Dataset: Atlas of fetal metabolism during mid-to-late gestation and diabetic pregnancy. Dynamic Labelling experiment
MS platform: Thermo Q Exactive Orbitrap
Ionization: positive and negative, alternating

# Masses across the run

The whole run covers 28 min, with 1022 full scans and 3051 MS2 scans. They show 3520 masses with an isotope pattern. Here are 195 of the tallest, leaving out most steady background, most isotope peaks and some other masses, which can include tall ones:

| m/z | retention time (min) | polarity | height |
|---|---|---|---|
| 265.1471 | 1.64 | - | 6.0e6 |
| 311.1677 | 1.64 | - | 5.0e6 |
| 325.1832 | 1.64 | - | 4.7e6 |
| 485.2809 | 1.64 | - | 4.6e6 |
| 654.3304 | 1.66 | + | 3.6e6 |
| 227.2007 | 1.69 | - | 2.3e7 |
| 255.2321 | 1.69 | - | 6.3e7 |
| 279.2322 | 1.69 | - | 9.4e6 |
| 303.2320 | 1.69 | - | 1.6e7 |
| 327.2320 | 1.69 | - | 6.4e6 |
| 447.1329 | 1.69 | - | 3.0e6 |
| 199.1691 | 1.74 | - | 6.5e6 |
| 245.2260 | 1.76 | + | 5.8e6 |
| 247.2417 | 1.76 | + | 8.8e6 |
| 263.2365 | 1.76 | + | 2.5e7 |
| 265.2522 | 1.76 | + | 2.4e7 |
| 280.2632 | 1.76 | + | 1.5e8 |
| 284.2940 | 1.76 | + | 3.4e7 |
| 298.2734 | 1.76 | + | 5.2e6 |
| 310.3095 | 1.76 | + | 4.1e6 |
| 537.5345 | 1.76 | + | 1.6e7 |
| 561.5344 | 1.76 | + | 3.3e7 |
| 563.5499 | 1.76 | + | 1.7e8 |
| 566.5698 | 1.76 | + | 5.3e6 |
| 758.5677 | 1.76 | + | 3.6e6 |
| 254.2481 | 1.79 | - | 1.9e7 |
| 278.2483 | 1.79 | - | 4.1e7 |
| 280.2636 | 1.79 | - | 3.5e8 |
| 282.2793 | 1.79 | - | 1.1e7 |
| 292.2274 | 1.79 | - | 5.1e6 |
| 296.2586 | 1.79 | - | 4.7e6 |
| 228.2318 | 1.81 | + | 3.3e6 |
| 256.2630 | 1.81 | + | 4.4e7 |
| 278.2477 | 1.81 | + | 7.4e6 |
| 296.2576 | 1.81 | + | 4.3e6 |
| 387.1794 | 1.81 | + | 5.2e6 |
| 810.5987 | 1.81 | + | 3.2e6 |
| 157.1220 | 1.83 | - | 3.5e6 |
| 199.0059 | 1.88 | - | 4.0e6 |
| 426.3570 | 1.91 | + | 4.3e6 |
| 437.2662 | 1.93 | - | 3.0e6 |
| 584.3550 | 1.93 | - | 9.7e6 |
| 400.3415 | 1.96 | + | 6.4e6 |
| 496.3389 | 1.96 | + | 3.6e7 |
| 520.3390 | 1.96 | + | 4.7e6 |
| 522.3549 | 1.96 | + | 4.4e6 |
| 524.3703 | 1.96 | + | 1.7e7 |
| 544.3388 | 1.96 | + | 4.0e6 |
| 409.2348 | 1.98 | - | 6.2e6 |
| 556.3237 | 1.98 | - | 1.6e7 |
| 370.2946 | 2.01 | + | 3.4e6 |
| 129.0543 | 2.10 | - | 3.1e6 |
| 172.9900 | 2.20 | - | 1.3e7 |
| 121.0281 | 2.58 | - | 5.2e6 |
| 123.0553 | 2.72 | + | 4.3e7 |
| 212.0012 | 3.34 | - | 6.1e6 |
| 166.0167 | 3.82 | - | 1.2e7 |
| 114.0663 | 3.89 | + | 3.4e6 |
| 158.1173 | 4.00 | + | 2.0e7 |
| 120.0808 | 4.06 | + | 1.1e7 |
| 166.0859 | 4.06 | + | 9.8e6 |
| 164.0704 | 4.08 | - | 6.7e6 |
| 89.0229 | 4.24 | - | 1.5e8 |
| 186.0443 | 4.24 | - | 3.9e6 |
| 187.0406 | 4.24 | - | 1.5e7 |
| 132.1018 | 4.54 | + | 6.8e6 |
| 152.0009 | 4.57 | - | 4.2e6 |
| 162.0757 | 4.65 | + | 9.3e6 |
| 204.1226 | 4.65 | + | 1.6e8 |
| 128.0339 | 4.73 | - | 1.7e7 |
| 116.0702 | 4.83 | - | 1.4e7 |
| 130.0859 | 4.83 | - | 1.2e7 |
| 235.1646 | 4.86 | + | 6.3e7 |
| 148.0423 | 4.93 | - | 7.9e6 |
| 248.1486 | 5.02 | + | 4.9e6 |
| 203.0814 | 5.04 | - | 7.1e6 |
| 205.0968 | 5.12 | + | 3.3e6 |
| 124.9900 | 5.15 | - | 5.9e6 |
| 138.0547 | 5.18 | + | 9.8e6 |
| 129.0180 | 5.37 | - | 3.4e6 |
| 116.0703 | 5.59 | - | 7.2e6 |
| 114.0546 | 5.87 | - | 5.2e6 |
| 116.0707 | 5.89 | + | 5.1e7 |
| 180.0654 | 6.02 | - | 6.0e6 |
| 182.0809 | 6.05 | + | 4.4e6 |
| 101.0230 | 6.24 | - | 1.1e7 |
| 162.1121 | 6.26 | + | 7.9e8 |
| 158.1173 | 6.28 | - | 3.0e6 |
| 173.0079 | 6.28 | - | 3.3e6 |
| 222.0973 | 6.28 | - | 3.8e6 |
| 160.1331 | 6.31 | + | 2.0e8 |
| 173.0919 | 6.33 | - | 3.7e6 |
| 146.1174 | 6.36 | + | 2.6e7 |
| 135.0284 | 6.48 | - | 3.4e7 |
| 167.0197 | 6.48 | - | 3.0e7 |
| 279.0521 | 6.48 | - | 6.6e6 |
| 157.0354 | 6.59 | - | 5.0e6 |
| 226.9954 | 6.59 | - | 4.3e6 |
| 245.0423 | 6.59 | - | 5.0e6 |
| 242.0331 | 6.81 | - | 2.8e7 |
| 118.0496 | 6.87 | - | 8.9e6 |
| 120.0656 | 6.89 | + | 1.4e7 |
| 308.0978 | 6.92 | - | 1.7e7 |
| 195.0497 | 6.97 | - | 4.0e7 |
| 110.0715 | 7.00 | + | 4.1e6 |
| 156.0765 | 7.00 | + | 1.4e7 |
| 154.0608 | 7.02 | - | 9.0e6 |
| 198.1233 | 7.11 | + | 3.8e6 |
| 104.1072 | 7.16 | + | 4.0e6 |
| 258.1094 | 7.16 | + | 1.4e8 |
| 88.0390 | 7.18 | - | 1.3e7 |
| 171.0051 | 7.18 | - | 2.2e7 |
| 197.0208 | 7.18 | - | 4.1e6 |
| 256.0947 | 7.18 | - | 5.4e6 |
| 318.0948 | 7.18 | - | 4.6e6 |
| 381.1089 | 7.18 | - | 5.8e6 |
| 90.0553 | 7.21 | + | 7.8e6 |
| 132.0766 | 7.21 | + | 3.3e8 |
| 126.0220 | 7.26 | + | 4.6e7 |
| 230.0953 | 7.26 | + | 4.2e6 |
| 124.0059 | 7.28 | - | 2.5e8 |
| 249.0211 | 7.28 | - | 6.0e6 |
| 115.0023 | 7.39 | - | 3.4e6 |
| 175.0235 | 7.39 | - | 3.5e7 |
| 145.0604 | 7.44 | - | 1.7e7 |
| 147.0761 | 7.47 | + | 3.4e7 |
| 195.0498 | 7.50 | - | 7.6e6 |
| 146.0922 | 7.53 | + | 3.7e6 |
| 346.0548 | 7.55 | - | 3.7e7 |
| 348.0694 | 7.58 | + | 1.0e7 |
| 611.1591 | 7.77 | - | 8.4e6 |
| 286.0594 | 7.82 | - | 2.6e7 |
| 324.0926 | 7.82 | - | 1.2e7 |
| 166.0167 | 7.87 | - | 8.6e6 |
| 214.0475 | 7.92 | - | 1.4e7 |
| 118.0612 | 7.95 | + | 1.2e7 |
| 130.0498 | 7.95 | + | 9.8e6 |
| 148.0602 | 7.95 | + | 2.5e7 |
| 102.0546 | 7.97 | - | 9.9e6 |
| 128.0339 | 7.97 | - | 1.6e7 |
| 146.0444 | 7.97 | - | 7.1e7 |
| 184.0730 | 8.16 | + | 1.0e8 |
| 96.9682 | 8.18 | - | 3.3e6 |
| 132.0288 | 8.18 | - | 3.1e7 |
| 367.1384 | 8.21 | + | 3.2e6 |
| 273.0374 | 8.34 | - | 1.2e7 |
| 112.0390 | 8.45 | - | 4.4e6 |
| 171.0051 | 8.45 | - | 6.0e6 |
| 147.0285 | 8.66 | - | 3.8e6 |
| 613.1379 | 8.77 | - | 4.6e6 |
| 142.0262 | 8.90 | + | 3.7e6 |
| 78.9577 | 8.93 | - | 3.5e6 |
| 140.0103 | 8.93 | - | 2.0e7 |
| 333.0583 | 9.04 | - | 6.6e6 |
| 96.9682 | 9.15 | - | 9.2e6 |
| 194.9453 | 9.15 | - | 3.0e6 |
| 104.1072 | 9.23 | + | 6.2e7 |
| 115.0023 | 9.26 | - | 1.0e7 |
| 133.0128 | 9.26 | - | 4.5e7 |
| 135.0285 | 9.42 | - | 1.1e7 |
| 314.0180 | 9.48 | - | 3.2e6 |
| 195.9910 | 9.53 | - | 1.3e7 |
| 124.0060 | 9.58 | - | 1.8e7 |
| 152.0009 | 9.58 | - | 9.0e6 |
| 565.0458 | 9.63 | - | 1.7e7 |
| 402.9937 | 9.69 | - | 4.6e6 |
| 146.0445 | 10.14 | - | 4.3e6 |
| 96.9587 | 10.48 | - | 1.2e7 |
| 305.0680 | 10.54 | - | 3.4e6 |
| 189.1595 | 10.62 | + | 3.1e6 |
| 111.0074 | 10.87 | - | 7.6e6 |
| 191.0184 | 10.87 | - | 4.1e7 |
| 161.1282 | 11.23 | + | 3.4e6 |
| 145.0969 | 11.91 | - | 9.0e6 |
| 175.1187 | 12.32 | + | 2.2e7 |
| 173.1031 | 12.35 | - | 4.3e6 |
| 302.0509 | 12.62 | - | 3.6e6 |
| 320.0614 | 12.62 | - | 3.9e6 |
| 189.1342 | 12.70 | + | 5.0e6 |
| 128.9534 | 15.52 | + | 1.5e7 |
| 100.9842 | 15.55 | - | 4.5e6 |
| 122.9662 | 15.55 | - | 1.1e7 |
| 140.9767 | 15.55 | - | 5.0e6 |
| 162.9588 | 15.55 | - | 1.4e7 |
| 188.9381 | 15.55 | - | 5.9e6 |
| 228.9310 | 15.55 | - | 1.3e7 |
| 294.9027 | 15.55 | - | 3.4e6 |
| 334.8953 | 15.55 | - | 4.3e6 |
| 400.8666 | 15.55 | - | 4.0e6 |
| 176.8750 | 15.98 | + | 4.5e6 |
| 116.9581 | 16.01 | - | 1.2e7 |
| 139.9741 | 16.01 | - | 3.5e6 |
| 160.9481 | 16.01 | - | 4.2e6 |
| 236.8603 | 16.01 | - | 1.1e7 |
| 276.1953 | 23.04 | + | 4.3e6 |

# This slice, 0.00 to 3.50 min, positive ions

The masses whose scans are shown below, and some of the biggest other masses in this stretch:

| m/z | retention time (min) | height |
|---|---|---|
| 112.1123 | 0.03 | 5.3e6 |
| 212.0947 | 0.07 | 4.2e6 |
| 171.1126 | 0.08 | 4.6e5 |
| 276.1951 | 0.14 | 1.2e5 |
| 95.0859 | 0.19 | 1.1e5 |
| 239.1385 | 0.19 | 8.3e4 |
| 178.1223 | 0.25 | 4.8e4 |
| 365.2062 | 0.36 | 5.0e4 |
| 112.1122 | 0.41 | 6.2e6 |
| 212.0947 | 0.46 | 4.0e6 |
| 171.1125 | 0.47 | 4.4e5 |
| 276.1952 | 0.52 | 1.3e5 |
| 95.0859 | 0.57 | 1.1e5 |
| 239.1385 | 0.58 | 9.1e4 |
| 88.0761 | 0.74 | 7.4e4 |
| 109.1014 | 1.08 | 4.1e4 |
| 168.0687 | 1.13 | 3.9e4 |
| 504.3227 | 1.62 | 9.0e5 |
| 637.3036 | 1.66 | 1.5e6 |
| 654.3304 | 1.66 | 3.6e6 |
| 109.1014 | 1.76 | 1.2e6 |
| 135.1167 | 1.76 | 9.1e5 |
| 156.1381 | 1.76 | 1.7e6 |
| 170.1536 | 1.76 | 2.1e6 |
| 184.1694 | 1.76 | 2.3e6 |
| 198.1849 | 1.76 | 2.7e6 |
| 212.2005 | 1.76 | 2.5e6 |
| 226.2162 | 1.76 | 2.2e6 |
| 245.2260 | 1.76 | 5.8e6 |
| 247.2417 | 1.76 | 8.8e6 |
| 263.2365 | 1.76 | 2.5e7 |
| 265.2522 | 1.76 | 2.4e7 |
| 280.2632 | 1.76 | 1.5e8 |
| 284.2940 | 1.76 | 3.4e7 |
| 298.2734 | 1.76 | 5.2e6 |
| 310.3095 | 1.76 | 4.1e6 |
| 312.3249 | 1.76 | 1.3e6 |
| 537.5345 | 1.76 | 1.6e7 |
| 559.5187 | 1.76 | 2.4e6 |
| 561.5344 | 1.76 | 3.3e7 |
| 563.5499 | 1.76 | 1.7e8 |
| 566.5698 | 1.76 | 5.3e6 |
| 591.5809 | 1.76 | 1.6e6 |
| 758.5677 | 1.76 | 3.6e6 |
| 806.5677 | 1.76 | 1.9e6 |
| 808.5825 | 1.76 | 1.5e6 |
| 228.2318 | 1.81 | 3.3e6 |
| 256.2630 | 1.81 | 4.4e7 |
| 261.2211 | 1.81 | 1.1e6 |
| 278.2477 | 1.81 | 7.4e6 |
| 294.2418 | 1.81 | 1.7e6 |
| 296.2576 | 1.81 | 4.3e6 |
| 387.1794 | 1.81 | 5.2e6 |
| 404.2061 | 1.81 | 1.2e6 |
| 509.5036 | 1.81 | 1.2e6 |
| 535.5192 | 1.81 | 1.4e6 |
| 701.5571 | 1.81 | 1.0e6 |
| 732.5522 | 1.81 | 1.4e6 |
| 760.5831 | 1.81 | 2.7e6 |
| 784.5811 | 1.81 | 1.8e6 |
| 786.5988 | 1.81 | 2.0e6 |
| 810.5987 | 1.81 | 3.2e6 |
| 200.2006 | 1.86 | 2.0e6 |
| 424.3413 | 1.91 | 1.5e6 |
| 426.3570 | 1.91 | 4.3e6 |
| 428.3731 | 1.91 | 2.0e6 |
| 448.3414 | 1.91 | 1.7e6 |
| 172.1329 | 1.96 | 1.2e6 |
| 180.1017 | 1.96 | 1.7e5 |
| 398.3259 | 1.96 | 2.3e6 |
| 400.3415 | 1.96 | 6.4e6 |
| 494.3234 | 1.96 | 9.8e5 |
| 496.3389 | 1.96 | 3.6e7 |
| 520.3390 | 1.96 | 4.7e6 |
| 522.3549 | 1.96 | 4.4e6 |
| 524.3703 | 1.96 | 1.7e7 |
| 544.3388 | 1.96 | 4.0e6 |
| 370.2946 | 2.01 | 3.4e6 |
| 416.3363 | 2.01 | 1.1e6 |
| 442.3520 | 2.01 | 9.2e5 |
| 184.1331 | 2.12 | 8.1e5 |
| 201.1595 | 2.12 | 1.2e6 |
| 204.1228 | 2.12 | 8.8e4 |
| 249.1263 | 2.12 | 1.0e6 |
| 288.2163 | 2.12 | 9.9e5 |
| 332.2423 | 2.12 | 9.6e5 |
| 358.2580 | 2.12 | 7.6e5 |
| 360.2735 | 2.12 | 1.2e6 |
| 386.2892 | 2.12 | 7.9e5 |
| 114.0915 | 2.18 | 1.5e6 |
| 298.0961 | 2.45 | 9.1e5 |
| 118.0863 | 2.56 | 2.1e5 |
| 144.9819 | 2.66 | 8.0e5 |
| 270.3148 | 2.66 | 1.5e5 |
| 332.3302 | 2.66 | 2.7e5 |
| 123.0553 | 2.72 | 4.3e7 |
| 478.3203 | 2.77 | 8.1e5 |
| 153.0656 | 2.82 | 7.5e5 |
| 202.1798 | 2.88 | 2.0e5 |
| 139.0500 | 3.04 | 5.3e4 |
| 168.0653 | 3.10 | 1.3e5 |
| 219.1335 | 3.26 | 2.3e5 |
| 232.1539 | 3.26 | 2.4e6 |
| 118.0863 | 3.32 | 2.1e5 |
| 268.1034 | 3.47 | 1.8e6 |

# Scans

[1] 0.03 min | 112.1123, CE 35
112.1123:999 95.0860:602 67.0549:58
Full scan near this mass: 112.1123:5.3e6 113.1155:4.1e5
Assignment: Ion formula C7H14N+; adduct and structure open. Confidence 1.00.
Peak assignments: m/z 67.0549 C5H7+; m/z 95.0860 C7H11+; m/z 112.1123 C7H14N+ (precursor)

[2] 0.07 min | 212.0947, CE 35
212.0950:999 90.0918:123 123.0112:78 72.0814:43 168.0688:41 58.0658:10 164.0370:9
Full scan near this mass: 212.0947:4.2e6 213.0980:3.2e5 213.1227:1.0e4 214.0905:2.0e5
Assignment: Ion formula C7H18NO4S+; adduct and structure open. Confidence 1.00. Likely class: Organic sulfonic acids and derivatives.
Peak assignments: m/z 58.0658 C3H8N+; m/z 72.0814 C4H10N+; m/z 90.0918 C4H12NO+; m/z 123.0112 C3H7O3S+; m/z 164.0370 C5H10NO3S+; m/z 168.0688 C5H14NO3S+; m/z 212.0950 C7H18NO4S+ (precursor)

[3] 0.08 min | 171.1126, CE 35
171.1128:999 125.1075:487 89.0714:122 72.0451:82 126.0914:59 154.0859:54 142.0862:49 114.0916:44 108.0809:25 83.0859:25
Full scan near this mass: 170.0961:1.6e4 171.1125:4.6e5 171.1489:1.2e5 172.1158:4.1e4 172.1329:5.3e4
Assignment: Ion formula C8H15N2O2+; adduct and structure open. Confidence 0.99.
Peak assignments: m/z 72.0451 C3H6NO+; m/z 83.0859 C6H11+; m/z 89.0714 C3H9N2O+; m/z 108.0809 C7H10N+; m/z 114.0916 C6H12NO+; m/z 125.1075 C7H13N2+; m/z 126.0914 C7H12NO+; m/z 142.0862 C7H12NO2+; m/z 154.0859 C8H12NO2+; m/z 171.1128 C8H15N2O2+ (precursor)

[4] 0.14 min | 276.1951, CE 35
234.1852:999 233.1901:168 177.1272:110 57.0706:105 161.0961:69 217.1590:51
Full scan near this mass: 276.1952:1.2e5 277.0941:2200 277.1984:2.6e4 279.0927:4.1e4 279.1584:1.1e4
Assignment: Ion formula C17H26NO2+; adduct and structure open. Confidence 0.99.
Peak assignments: m/z 57.0706 C4H9+; m/z 161.0961 C11H13O+; m/z 177.1272 C12H17O+; m/z 217.1590 C15H21O+; m/z 233.1901 C16H25O+; m/z 234.1852 C15H24NO+

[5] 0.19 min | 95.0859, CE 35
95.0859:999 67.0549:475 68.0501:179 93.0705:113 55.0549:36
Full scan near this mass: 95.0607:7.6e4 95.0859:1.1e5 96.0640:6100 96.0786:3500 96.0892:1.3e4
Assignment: Ion formula C7H11+; adduct and structure open. Confidence 0.99.
Peak assignments: m/z 55.0549 C4H7+; m/z 67.0549 C5H7+; m/z 95.0859 C7H11+ (precursor)

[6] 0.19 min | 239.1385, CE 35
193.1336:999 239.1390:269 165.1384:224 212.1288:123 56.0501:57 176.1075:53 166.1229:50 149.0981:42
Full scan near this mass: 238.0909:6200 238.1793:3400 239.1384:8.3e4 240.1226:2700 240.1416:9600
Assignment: Ion formula C12H19N2O3+; adduct and structure open. Confidence 0.98. Likely class: Carboxylic acids and derivatives.
Peak assignments: m/z 56.0501 C3H6N+; m/z 165.1384 C10H17N2+; m/z 166.1229 C10H16NO+; m/z 176.1075 C11H14NO+; m/z 193.1336 C11H17N2O+; m/z 212.1288 C11H18NO3+; m/z 239.1390 C12H19N2O3+ (precursor)
Candidates for C12H18N2O3 [M+H]+, with the chance of each: 4% O=C(O)C1C2CNCC(C2)C2CCCC(=O)N21; 4% 2-amino-6-(2-formyl-5-methylpyrrol-1-yl)hexanoic acid, Cc1ccc(C=O)n1CCCCC(N)C(=O)O (in silico); 3% O=C(O)C1CC2(CN1)CC1(CCCC1)NC2=O; 89% none of these

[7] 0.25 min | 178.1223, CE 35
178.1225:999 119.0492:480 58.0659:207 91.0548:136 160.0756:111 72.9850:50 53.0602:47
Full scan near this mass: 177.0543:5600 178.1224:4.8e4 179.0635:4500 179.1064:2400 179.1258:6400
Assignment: Ion formula C11H16NO+; adduct and structure open. Confidence 1.00.
Peak assignments: m/z 58.0659 C3H8N+; m/z 91.0548 C7H7+; m/z 119.0492 C8H7O+; m/z 178.1225 C11H16NO+ (precursor)
Candidates for C11H16NO [M]+, with the chance of each: 34% (3-formylphenyl)methyl-trimethylazanium, C[N+](C)(C)Cc1cccc(C=O)c1; 27% (2-formylphenyl)methyl-trimethylazanium, C[N+](C)(C)Cc1ccccc1C=O; 16% trimethyl(phenacyl)azanium, C[N+](C)(C)CC(=O)c1ccccc1; 4% (4-formylphenyl)methyl-trimethylazanium, C[N+](C)(C)Cc1ccc(C=O)cc1; 19% none of these

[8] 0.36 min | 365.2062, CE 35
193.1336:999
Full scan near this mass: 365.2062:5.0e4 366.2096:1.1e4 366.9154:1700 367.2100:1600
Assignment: Formula only (level 4): C19H28N2O5, [M+H]+.
Peak assignments: m/z 193.1336 C11H17N2O+

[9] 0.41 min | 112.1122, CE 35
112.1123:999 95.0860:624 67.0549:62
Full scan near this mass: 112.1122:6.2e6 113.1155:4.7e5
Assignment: Ion formula C7H14N+; adduct and structure open. Confidence 1.00.
Peak assignments: m/z 67.0549 C5H7+; m/z 95.0860 C7H11+; m/z 112.1123 C7H14N+ (precursor)

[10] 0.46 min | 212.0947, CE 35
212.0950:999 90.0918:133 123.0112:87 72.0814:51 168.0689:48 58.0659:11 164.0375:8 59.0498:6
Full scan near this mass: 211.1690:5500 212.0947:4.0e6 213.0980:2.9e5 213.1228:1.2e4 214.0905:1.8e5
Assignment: Ion formula C7H18NO4S+; adduct and structure open. Confidence 1.00. Likely class: Organic sulfonic acids and derivatives.
Peak assignments: m/z 58.0659 C3H8N+; m/z 59.0498 C3H7O+; m/z 72.0814 C4H10N+; m/z 90.0918 C4H12NO+; m/z 123.0112 C3H7O3S+; m/z 164.0375 C5H10NO3S+; m/z 168.0689 C5H14NO3S+; m/z 212.0950 C7H18NO4S+ (precursor)

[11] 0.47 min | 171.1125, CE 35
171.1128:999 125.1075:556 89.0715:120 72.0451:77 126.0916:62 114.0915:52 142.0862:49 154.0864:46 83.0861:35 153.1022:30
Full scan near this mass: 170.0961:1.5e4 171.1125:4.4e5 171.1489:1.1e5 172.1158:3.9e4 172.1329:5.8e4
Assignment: Ion formula C8H15N2O2+; adduct and structure open. Confidence 0.99.
Peak assignments: m/z 72.0451 C3H6NO+; m/z 83.0861 C6H11+; m/z 89.0715 C3H9N2O+; m/z 114.0915 C6H12NO+; m/z 125.1075 C7H13N2+; m/z 126.0916 C7H12NO+; m/z 142.0862 C7H12NO2+; m/z 153.1022 C8H13N2O+; m/z 154.0864 C8H12NO2+; m/z 171.1128 C8H15N2O2+ (precursor)

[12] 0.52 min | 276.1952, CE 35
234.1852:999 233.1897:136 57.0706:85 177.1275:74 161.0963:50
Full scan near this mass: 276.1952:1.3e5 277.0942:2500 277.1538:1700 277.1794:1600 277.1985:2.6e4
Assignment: Ion formula C17H26NO2+; adduct and structure open. Confidence 0.99.
Peak assignments: m/z 57.0706 C4H9+; m/z 161.0963 C11H13O+; m/z 177.1275 C12H17O+; m/z 233.1897 C16H25O+; m/z 234.1852 C15H24NO+

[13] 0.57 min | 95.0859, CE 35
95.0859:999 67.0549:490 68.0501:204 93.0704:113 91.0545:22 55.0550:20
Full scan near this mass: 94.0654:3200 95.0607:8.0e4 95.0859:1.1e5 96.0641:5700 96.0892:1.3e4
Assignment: Ion formula C7H11+; adduct and structure open. Confidence 0.99.
Peak assignments: m/z 55.0550 C4H7+; m/z 67.0549 C5H7+; m/z 95.0859 C7H11+ (precursor)

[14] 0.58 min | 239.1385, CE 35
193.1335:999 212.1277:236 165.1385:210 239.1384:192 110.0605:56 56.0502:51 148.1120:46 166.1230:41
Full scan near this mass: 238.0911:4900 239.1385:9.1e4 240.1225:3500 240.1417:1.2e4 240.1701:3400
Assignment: Ion formula C12H19N2O3+; adduct and structure open. Confidence 0.98. Likely class: Carboxylic acids and derivatives.
Peak assignments: m/z 56.0502 C3H6N+; m/z 110.0605 C6H8NO+; m/z 148.1120 C10H14N+; m/z 165.1385 C10H17N2+; m/z 166.1230 C10H16NO+; m/z 193.1335 C11H17N2O+; m/z 212.1277 C11H18NO3+; m/z 239.1384 C12H19N2O3+ (precursor)
Candidates for C12H18N2O3 [M+H]+, with the chance of each: 4% O=C(O)C1C2CNCC(C2)C2CCCC(=O)N21; 4% 2-amino-6-(2-formyl-5-methylpyrrol-1-yl)hexanoic acid, Cc1ccc(C=O)n1CCCCC(N)C(=O)O (in silico); 3% O=C(O)C1CC2(CN1)CC1(CCCC1)NC2=O; 89% none of these

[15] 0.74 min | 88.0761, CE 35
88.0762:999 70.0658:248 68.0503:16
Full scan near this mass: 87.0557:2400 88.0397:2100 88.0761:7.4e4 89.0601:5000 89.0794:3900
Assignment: Likely formula C4H9NO ([M+H]+, ion C4H10NO+). Confidence 0.97.
Peak assignments: m/z 70.0658 C4H8N+; m/z 88.0762 C4H10NO+ (precursor)
Candidates, with the chance of each: 9% 2-(1-Aziridinyl)ethanol, OCCN1CC1 as [M+H]+; 6% Morpholine, C1COCCN1 as [M+H]+; 5% Diethanolamine, OCCNCCO as [M+H-H2O]+; 4% pyrrolidin-3-ol, OC1CCNC1 as [M+H]+; 76% none of these

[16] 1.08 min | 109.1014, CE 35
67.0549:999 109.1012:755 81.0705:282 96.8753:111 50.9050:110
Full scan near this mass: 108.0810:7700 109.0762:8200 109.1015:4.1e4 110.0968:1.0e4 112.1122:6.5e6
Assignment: Ion formula C8H13+; adduct and structure open. Confidence 1.00.
Peak assignments: m/z 67.0549 C5H7+; m/z 81.0705 C6H9+; m/z 109.1012 C8H13+ (precursor)
Candidates for C8H14O [M+H-H2O]+, with the chance of each: 6% sulcatone, CC(=O)CCC=C(C)C; 94% none of these

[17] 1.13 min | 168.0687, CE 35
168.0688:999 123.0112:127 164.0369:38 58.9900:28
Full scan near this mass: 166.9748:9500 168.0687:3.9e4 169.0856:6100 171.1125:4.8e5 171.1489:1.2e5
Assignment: Ion formula probably C5H14NO3S+. Confidence 0.64.
Peak assignments: m/z 123.0112 C3H7O3S+; m/z 168.0688 C5H14NO3S+ (precursor)

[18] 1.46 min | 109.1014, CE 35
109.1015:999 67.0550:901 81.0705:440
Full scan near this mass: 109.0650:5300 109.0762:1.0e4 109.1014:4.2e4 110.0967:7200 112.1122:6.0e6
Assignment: Ion formula C8H13+; adduct and structure open. May be an in-source fragment. Confidence 1.00.
Peak assignments: m/z 67.0550 C5H7+; m/z 81.0705 C6H9+; m/z 109.1015 C8H13+ (precursor)

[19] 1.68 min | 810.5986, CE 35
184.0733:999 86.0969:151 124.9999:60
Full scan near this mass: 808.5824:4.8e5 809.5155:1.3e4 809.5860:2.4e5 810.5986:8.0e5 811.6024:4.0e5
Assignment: PC 38:4, C46H84NO8P, [M+H]+; phosphatidylcholine by its class-specific fragments.
Peak assignments: m/z 86.0969 C5H12N+; m/z 124.9999 C2H6O4P+; m/z 184.0733 C5H15NO4P+

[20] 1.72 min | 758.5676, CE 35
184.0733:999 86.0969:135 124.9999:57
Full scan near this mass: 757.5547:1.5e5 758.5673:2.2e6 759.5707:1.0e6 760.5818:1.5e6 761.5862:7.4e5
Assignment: Level 3: PC 34:2 | C42H80NO8P | [M+H]+. Only the total of carbons and double bonds is known.
Peak assignments: m/z 86.0969 C5H12N+; m/z 124.9999 C2H6O4P+; m/z 184.0733 C5H15NO4P+

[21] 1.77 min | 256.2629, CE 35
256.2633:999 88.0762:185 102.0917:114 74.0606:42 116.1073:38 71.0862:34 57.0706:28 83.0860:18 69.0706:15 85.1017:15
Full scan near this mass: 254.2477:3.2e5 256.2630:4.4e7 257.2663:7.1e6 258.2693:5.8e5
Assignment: Neutral formula C16H33NO ([M+H]+); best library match Palmitamide, SMILES C(N)(=O)CCCCCCCCCCCCCCC. Branching and double-bond position are not determined by this spectrum.
Peak assignments: m/z 57.0706 C4H9+; m/z 69.0706 C5H9+; m/z 71.0862 C5H11+; m/z 74.0606 C3H8NO+; m/z 83.0860 C6H11+; m/z 85.1017 C6H13+; m/z 88.0762 C4H10NO+; m/z 102.0917 C5H12NO+; m/z 116.1073 C6H14NO+; m/z 256.2633 C16H34NO+ (precursor)

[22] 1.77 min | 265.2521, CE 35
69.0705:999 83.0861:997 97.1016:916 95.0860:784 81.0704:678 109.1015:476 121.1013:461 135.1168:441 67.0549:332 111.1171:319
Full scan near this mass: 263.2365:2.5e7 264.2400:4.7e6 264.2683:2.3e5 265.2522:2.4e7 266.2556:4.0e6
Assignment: Ion formula C18H33O+; adduct and structure open. Confidence 1.00. Likely class: Fatty Acyls.
Peak assignments: m/z 67.0549 C5H7+; m/z 69.0705 C5H9+; m/z 81.0704 C6H9+; m/z 83.0861 C6H11+; m/z 95.0860 C7H11+; m/z 97.1016 C7H13+; m/z 109.1015 C8H13+; m/z 111.1171 C8H15+; m/z 121.1013 C9H13+; m/z 135.1168 C10H15+

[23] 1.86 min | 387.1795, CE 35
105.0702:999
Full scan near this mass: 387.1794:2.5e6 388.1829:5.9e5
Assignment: Ion formula C22H27O6+; adduct and structure open. Confidence 0.99.
Peak assignments: m/z 105.0702 C8H9+

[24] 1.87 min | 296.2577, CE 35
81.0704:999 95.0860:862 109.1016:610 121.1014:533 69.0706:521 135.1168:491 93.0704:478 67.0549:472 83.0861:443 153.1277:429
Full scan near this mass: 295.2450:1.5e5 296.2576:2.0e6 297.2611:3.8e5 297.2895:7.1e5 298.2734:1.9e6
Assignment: Ion formula C18H34NO2+; adduct and structure open. Confidence 1.00.
Peak assignments: m/z 67.0549 C5H7+; m/z 69.0706 C5H9+; m/z 81.0704 C6H9+; m/z 83.0861 C6H11+; m/z 93.0704 C7H9+; m/z 95.0860 C7H11+; m/z 109.1016 C8H13+; m/z 121.1014 C9H13+; m/z 135.1168 C10H15+; m/z 153.1277 C10H17O+

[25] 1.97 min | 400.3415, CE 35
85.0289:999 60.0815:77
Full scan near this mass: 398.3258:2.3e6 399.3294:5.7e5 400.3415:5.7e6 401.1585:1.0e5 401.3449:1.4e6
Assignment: Ion formula C23H46NO4+; adduct and structure open. Confidence 1.00.
Peak assignments: m/z 60.0815 C3H10N+; m/z 85.0289 C4H5O2+

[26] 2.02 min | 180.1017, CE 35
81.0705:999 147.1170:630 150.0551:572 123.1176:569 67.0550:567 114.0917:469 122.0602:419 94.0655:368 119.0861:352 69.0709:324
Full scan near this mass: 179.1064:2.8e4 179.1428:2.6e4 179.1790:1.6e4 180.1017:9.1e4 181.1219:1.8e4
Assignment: Ion formula C10H14NO2+; adduct and structure open. Confidence 0.93.
Peak assignments: m/z 67.0550 C5H7+; m/z 69.0709 C5H9+; m/z 81.0705 C6H9+; m/z 94.0655 C6H8N+; m/z 114.0917 C6H12NO+; m/z 119.0861 C9H11+; m/z 122.0602 C7H8NO+; m/z 150.0551 C8H8NO2+

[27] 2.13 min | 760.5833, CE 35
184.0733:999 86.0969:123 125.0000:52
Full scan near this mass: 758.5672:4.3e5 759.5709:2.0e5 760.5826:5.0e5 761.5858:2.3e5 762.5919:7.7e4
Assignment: PC 34:1, C42H82NO8P, [M+H]+; phosphatidylcholine by its class-specific fragments.
Peak assignments: m/z 86.0969 C5H12N+; m/z 125.0000 C2H6O4P+; m/z 184.0733 C5H15NO4P+

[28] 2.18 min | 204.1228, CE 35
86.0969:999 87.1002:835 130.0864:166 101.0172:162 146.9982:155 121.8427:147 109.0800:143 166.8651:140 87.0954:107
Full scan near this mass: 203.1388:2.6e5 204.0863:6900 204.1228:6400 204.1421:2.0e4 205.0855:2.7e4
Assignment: Ion formula probably C9H18NO4+. Some main peaks are unassigned, so the spectrum may be mixed. The spectrum may be mixed.

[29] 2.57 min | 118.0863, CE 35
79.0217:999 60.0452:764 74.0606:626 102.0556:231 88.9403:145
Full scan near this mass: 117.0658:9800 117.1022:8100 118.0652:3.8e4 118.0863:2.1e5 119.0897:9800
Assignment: Ion formula C5H12NO2+; adduct and structure open. This scan alone may not settle the call. Confidence 0.97.
Peak assignments: m/z 60.0452 C2H6NO+; m/z 74.0606 C3H8NO+; m/z 102.0556 C4H8NO2+

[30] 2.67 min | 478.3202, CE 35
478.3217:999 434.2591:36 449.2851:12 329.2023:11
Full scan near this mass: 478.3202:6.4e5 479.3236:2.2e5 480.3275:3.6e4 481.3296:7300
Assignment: Likely formula C33H39N3 ([M+H]+, ion C33H40N3+). Confidence 0.92.
Peak assignments: m/z 329.2023 C23H25N2+; m/z 434.2591 C30H32N3+; m/z 478.3217 C33H40N3+ (precursor)
Candidates, with the chance of each: 46% CCN=C1C=CC(=C(c2ccc(N(CC)CC)cc2)c2ccc(N(CC)CC)cc2)c2ccccc21 as [M+H]+; 15% cascade blue, CCNc1cc(C(=C2C=CC(=[N+](CC)CC)C=C2)c2ccc(N(CC)CC)cc2)cc2ccccc12 as [M]+; 5% CCN(CC)c1ccc(C(c2ccc(N(CC)CC)cc2)c2ccc(N3CC3)c3ccccc23)cc1 as [M+H]+; 34% none of these

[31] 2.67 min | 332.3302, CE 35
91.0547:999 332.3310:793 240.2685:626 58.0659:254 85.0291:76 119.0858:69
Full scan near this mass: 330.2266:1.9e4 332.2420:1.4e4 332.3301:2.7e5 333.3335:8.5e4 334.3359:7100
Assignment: [M]+ of C23H42N: Benzyl-dimethyl-tetradecylammonium, CCCCCCCCCCCCCC[N+](C)(C)Cc1ccccc1, or an isomer much like it. Confidence 0.95.
Peak assignments: m/z 58.0659 C3H8N+; m/z 91.0547 C7H7+; m/z 119.0858 C9H11+; m/z 240.2685 C16H34N+; m/z 332.3310 C23H42N+ (precursor)

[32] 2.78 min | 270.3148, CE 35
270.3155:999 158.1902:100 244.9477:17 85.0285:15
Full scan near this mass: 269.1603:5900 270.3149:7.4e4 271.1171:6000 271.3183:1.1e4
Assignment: Ion formula C18H40N+; adduct and structure open. Confidence 0.99.
Peak assignments: m/z 158.1902 C10H24N+; m/z 270.3155 C18H40N+ (precursor)

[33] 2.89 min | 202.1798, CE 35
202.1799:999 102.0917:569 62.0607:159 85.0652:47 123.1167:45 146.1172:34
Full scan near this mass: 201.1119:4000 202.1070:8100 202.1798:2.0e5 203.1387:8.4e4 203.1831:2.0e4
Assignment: Neutral formula C11H23NO2 ([M+H]+); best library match 4-Hydroxy-1-(2-hydroxyethyl)-2,2,6,6-tetramethylpiperidine, SMILES CC1(C)CC(O)CC(C)(C)N1CCO.
Peak assignments: m/z 62.0607 C2H8NO+; m/z 85.0652 C5H9O+; m/z 102.0917 C5H12NO+; m/z 123.1167 C9H15+; m/z 146.1172 C7H16NO2+; m/z 202.1799 C11H24NO2+ (precursor)

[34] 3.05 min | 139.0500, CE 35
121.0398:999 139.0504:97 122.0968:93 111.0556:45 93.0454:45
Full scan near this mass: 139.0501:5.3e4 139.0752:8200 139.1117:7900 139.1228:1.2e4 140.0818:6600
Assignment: Likely formula C6H6N2O2 ([M+H]+, ion C6H7N2O2+). Confidence 0.96.
Peak assignments: m/z 93.0454 C5H5N2+; m/z 111.0556 C5H7N2O+; m/z 121.0398 C6H5N2O+; m/z 139.0504 C6H7N2O2+ (precursor)
Candidates for C6H6N2O2 [M+H]+, with the chance of each: 49% Urocanic acid, O=C(O)C=Cc1cnc[nH]1; 8% 2-aminonicotinic acid, Nc1ncccc1C(=O)O; 43% none of these

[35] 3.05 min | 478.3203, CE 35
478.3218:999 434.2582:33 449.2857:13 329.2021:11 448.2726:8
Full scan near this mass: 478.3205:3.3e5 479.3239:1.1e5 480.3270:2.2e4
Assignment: Likely formula C33H39N3 ([M+H]+, ion C33H40N3+). Confidence 0.92.
Peak assignments: m/z 329.2021 C23H25N2+; m/z 434.2582 C30H32N3+; m/z 448.2726 C31H34N3+; m/z 478.3218 C33H40N3+ (precursor)
Candidates, with the chance of each: 46% CCN=C1C=CC(=C(c2ccc(N(CC)CC)cc2)c2ccc(N(CC)CC)cc2)c2ccccc21 as [M+H]+; 15% cascade blue, CCNc1cc(C(=C2C=CC(=[N+](CC)CC)C=C2)c2ccc(N(CC)CC)cc2)cc2ccccc12 as [M]+; 5% CCN(CC)c1ccc(C(c2ccc(N(CC)CC)cc2)c2ccc(N3CC3)c3ccccc23)cc1 as [M+H]+; 34% none of these

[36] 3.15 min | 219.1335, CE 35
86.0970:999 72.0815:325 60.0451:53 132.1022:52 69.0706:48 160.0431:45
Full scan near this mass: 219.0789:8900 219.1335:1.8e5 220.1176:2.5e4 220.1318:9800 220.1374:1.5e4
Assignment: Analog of gamma-Glutamyl-2-aminobutyric acid (CCC(NC(=O)CCC(N)C(=O)O)C(=O)O); mass difference -13.9793, +H2 -O. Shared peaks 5, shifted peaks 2. Ion C9H19N2O4+, neutral C9H18N2O4. Probably a carbonyl reduced to CH2; the site is not known. The formula is firmer than the structure.
Peak assignments: m/z 60.0451 C2H6NO+; m/z 69.0706 C5H9+; m/z 72.0815 C4H10N+; m/z 86.0970 C5H12N+

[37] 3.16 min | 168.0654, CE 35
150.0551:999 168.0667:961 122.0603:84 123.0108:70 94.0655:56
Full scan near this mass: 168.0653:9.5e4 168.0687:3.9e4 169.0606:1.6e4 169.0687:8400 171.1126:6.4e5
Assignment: Likely formula C8H9NO3 ([M+H]+, ion C8H10NO3+). Confidence 0.99.
Peak assignments: m/z 94.0655 C6H8N+; m/z 122.0603 C7H8NO+; m/z 150.0551 C8H8NO2+; m/z 168.0667 C8H10NO3+ (precursor)
Candidates for C8H9NO3 [M+H]+, with the chance of each: 15% Pyridoxal, Cc1ncc(CO)c(C=O)c1O; 85% none of these

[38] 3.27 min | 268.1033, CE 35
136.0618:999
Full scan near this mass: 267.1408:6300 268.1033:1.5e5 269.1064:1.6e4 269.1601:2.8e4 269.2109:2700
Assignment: Ion formula C10H14N5O4+; adduct and structure open. Confidence 0.99.
Peak assignments: m/z 136.0618 C5H6N5+
Candidates for C10H13N5O4 [M+H]+, with the chance of each: 7% 2-(hydroxymethyl)-5-(2-imino-1H-purin-9-yl)oxolane-3,4-diol, N=c1nc2c(c[nH]1)ncn2C1OC(CO)C(O)C1O; 6% Adenosine, Nc1ncnc2c1ncn2C1OC(CO)C(O)C1O; 87% none of these

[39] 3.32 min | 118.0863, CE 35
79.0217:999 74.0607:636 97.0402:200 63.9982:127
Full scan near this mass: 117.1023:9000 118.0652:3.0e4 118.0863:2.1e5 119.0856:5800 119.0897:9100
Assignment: Ion formula C5H12NO2+; adduct and structure open. Some main peaks are unassigned, so the spectrum may be mixed.

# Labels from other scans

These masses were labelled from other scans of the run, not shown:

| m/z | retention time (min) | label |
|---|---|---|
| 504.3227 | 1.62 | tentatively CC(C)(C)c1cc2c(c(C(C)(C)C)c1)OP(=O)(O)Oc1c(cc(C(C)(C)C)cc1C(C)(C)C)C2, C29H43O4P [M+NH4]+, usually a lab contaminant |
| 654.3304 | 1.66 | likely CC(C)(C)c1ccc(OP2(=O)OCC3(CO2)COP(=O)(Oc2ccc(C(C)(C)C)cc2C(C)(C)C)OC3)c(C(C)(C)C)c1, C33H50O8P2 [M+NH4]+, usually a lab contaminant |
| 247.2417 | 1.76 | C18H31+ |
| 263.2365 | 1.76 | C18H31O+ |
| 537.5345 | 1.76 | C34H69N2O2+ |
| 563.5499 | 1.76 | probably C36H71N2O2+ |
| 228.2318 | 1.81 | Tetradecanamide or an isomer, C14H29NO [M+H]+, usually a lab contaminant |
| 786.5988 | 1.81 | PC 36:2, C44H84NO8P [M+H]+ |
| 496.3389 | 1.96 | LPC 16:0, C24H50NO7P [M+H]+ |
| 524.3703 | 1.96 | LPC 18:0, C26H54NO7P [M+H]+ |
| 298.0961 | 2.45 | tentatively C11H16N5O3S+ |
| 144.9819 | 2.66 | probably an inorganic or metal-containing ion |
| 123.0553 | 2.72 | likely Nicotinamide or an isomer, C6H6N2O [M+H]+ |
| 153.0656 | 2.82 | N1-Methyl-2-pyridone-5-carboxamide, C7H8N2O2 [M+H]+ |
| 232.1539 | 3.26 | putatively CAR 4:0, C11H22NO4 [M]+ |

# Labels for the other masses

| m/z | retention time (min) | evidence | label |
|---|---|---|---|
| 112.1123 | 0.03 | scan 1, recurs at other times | C7H14N+ (perhaps background, or a peak's tail) |
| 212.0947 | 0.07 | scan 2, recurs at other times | C7H18NO4S+ (perhaps background, or a peak's tail) |
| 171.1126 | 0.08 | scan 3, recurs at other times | C8H15N2O2+ (perhaps background, or a peak's tail) |
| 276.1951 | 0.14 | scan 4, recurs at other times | C17H26NO2+ (perhaps background, or a peak's tail) |
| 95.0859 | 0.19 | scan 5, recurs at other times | C7H11+ (perhaps background, or a peak's tail) |
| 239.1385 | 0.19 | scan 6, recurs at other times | C12H19N2O3+ (perhaps background, or a peak's tail) |
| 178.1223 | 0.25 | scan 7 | C11H16NO+ |
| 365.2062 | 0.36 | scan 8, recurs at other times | probably C19H28N2O5 [M+H]+ (perhaps background, or a peak's tail) |
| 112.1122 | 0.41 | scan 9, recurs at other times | C7H14N+ (perhaps background, or a peak's tail) |
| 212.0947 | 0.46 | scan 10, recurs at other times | C7H18NO4S+ (perhaps background, or a peak's tail) |
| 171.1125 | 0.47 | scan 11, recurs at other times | C8H15N2O2+ (perhaps background, or a peak's tail) |
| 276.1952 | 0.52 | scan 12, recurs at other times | C17H26NO2+ (perhaps background, or a peak's tail) |
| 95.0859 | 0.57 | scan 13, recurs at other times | C7H11+ (perhaps background, or a peak's tail) |
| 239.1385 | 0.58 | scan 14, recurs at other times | C12H19N2O3+ (perhaps background, or a peak's tail) |
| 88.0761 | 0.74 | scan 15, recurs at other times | probably C4H9NO [M+H]+ (perhaps background, or a peak's tail) |
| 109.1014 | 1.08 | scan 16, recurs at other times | C8H13+ (perhaps background, or a peak's tail) |
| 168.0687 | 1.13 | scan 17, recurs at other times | tentatively C5H14NO3S+ (perhaps background, or a peak's tail) |
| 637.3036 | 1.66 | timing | probably [M+H]+ of the molecule that gives 654.3304 (C33H50O8P2), usually a lab contaminant |
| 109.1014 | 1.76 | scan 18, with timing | C8H13+, probably an in-source fragment of the molecule that gives 265.2522 (C18H33O+) |
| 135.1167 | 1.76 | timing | probably an in-source fragment of the molecule that gives 265.2522 (C18H33O+) |
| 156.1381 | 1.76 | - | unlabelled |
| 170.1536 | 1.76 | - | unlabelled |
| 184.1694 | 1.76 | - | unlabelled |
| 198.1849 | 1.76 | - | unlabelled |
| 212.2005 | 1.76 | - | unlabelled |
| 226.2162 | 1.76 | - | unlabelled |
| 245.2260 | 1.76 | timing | probably [M+H-H2O]+ of the molecule that gives 263.2365 (C18H30O) |
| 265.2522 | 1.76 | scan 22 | C18H33O+ |
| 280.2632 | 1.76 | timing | probably [M+NH4]+ of the molecule that gives 263.2365 (C18H30O) |
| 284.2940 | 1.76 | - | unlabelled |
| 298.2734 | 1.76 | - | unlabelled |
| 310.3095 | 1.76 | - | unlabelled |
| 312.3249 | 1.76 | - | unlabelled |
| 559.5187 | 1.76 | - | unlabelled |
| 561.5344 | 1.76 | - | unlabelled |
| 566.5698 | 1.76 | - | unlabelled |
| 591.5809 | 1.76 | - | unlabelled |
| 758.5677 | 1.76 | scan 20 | PC 34:2, C42H80NO8P [M+H]+ |
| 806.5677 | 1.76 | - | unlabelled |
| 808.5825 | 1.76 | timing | probably [M+Na]+ of the molecule that gives 786.5988 (PC 36:2) |
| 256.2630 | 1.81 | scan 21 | putatively Palmitamide or an isomer, C16H33NO [M+H]+, usually a lab contaminant |
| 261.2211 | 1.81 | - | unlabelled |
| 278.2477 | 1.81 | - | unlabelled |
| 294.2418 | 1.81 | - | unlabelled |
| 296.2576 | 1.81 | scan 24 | C18H34NO2+ |
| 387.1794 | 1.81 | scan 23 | C22H27O6+ |
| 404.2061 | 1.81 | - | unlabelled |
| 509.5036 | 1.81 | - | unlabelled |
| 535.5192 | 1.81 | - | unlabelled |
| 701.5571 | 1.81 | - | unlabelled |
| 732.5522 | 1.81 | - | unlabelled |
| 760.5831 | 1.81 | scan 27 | PC 34:1, C42H82NO8P [M+H]+ |
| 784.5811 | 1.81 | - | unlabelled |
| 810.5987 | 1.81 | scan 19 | PC 38:4, C46H84NO8P [M+H]+ |
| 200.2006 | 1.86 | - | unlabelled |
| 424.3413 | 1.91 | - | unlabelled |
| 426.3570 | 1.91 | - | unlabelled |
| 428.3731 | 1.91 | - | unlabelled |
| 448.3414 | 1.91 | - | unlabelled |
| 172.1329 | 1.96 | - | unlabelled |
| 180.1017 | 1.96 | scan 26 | C10H14NO2+ |
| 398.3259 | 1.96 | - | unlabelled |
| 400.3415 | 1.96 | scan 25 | C23H46NO4+ |
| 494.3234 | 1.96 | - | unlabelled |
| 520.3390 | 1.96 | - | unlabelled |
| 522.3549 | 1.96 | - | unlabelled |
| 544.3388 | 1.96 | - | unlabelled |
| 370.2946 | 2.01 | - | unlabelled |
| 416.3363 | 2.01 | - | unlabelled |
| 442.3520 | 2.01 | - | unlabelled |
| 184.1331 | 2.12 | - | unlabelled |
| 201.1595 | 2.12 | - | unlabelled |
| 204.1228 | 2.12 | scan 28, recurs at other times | tentatively C9H18NO4+ (the spectrum may be mixed) (perhaps background, or a peak's tail) |
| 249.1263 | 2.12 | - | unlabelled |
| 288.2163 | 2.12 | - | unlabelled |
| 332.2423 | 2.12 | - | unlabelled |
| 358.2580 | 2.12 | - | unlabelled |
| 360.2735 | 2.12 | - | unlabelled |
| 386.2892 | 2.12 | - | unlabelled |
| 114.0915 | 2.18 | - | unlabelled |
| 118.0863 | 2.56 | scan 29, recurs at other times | probably C5H12NO2+ (perhaps background, or a peak's tail) |
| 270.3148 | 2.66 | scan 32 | C18H40N+ |
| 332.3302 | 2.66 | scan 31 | Benzyl-dimethyl-tetradecylammonium or an isomer, C23H42N [M]+, usually a lab contaminant |
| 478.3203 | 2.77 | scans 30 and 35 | probably C33H39N3 [M+H]+ |
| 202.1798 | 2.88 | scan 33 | putatively 4-Hydroxy-1-(2-hydroxyethyl)-2,2,6,6-tetramethylpiperidine, C11H23NO2 [M+H]+, usually a lab contaminant |
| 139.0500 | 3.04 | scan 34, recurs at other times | probably C6H6N2O2 [M+H]+ (perhaps background, or a peak's tail) |
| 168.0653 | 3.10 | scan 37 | probably C8H9NO3 [M+H]+ |
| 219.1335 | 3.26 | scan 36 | C9H19N2O4+ |
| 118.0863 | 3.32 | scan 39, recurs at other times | probably C5H12NO2+ (the spectrum may be mixed) (perhaps background, or a peak's tail) |
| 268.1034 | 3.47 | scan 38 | C10H14N5O4+ |

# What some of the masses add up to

- At 1.66 min, 2 masses probably come from one molecule, likely CC(C)(C)c1ccc(OP2(=O)OCC3(CO2)COP(=O)(Oc2ccc(C(C)(C)C)cc2C(C)(C)C)OC3)c(C(C)(C)C)c1 (C33H50O8P2), usually a lab contaminant: 654.3304 [M+NH4]+ and 637.3036 [M+H]+.
- At 1.76 min, 3 masses probably come from one molecule, C18H30O: 263.2365 [M+H]+, 280.2632 [M+NH4]+ and 245.2260 [M+H-H2O]+.
- At 1.81 min, 2 masses probably come from one molecule, PC 36:2 (C44H84NO8P): 786.5988 [M+H]+ and 808.5825 [M+Na]+.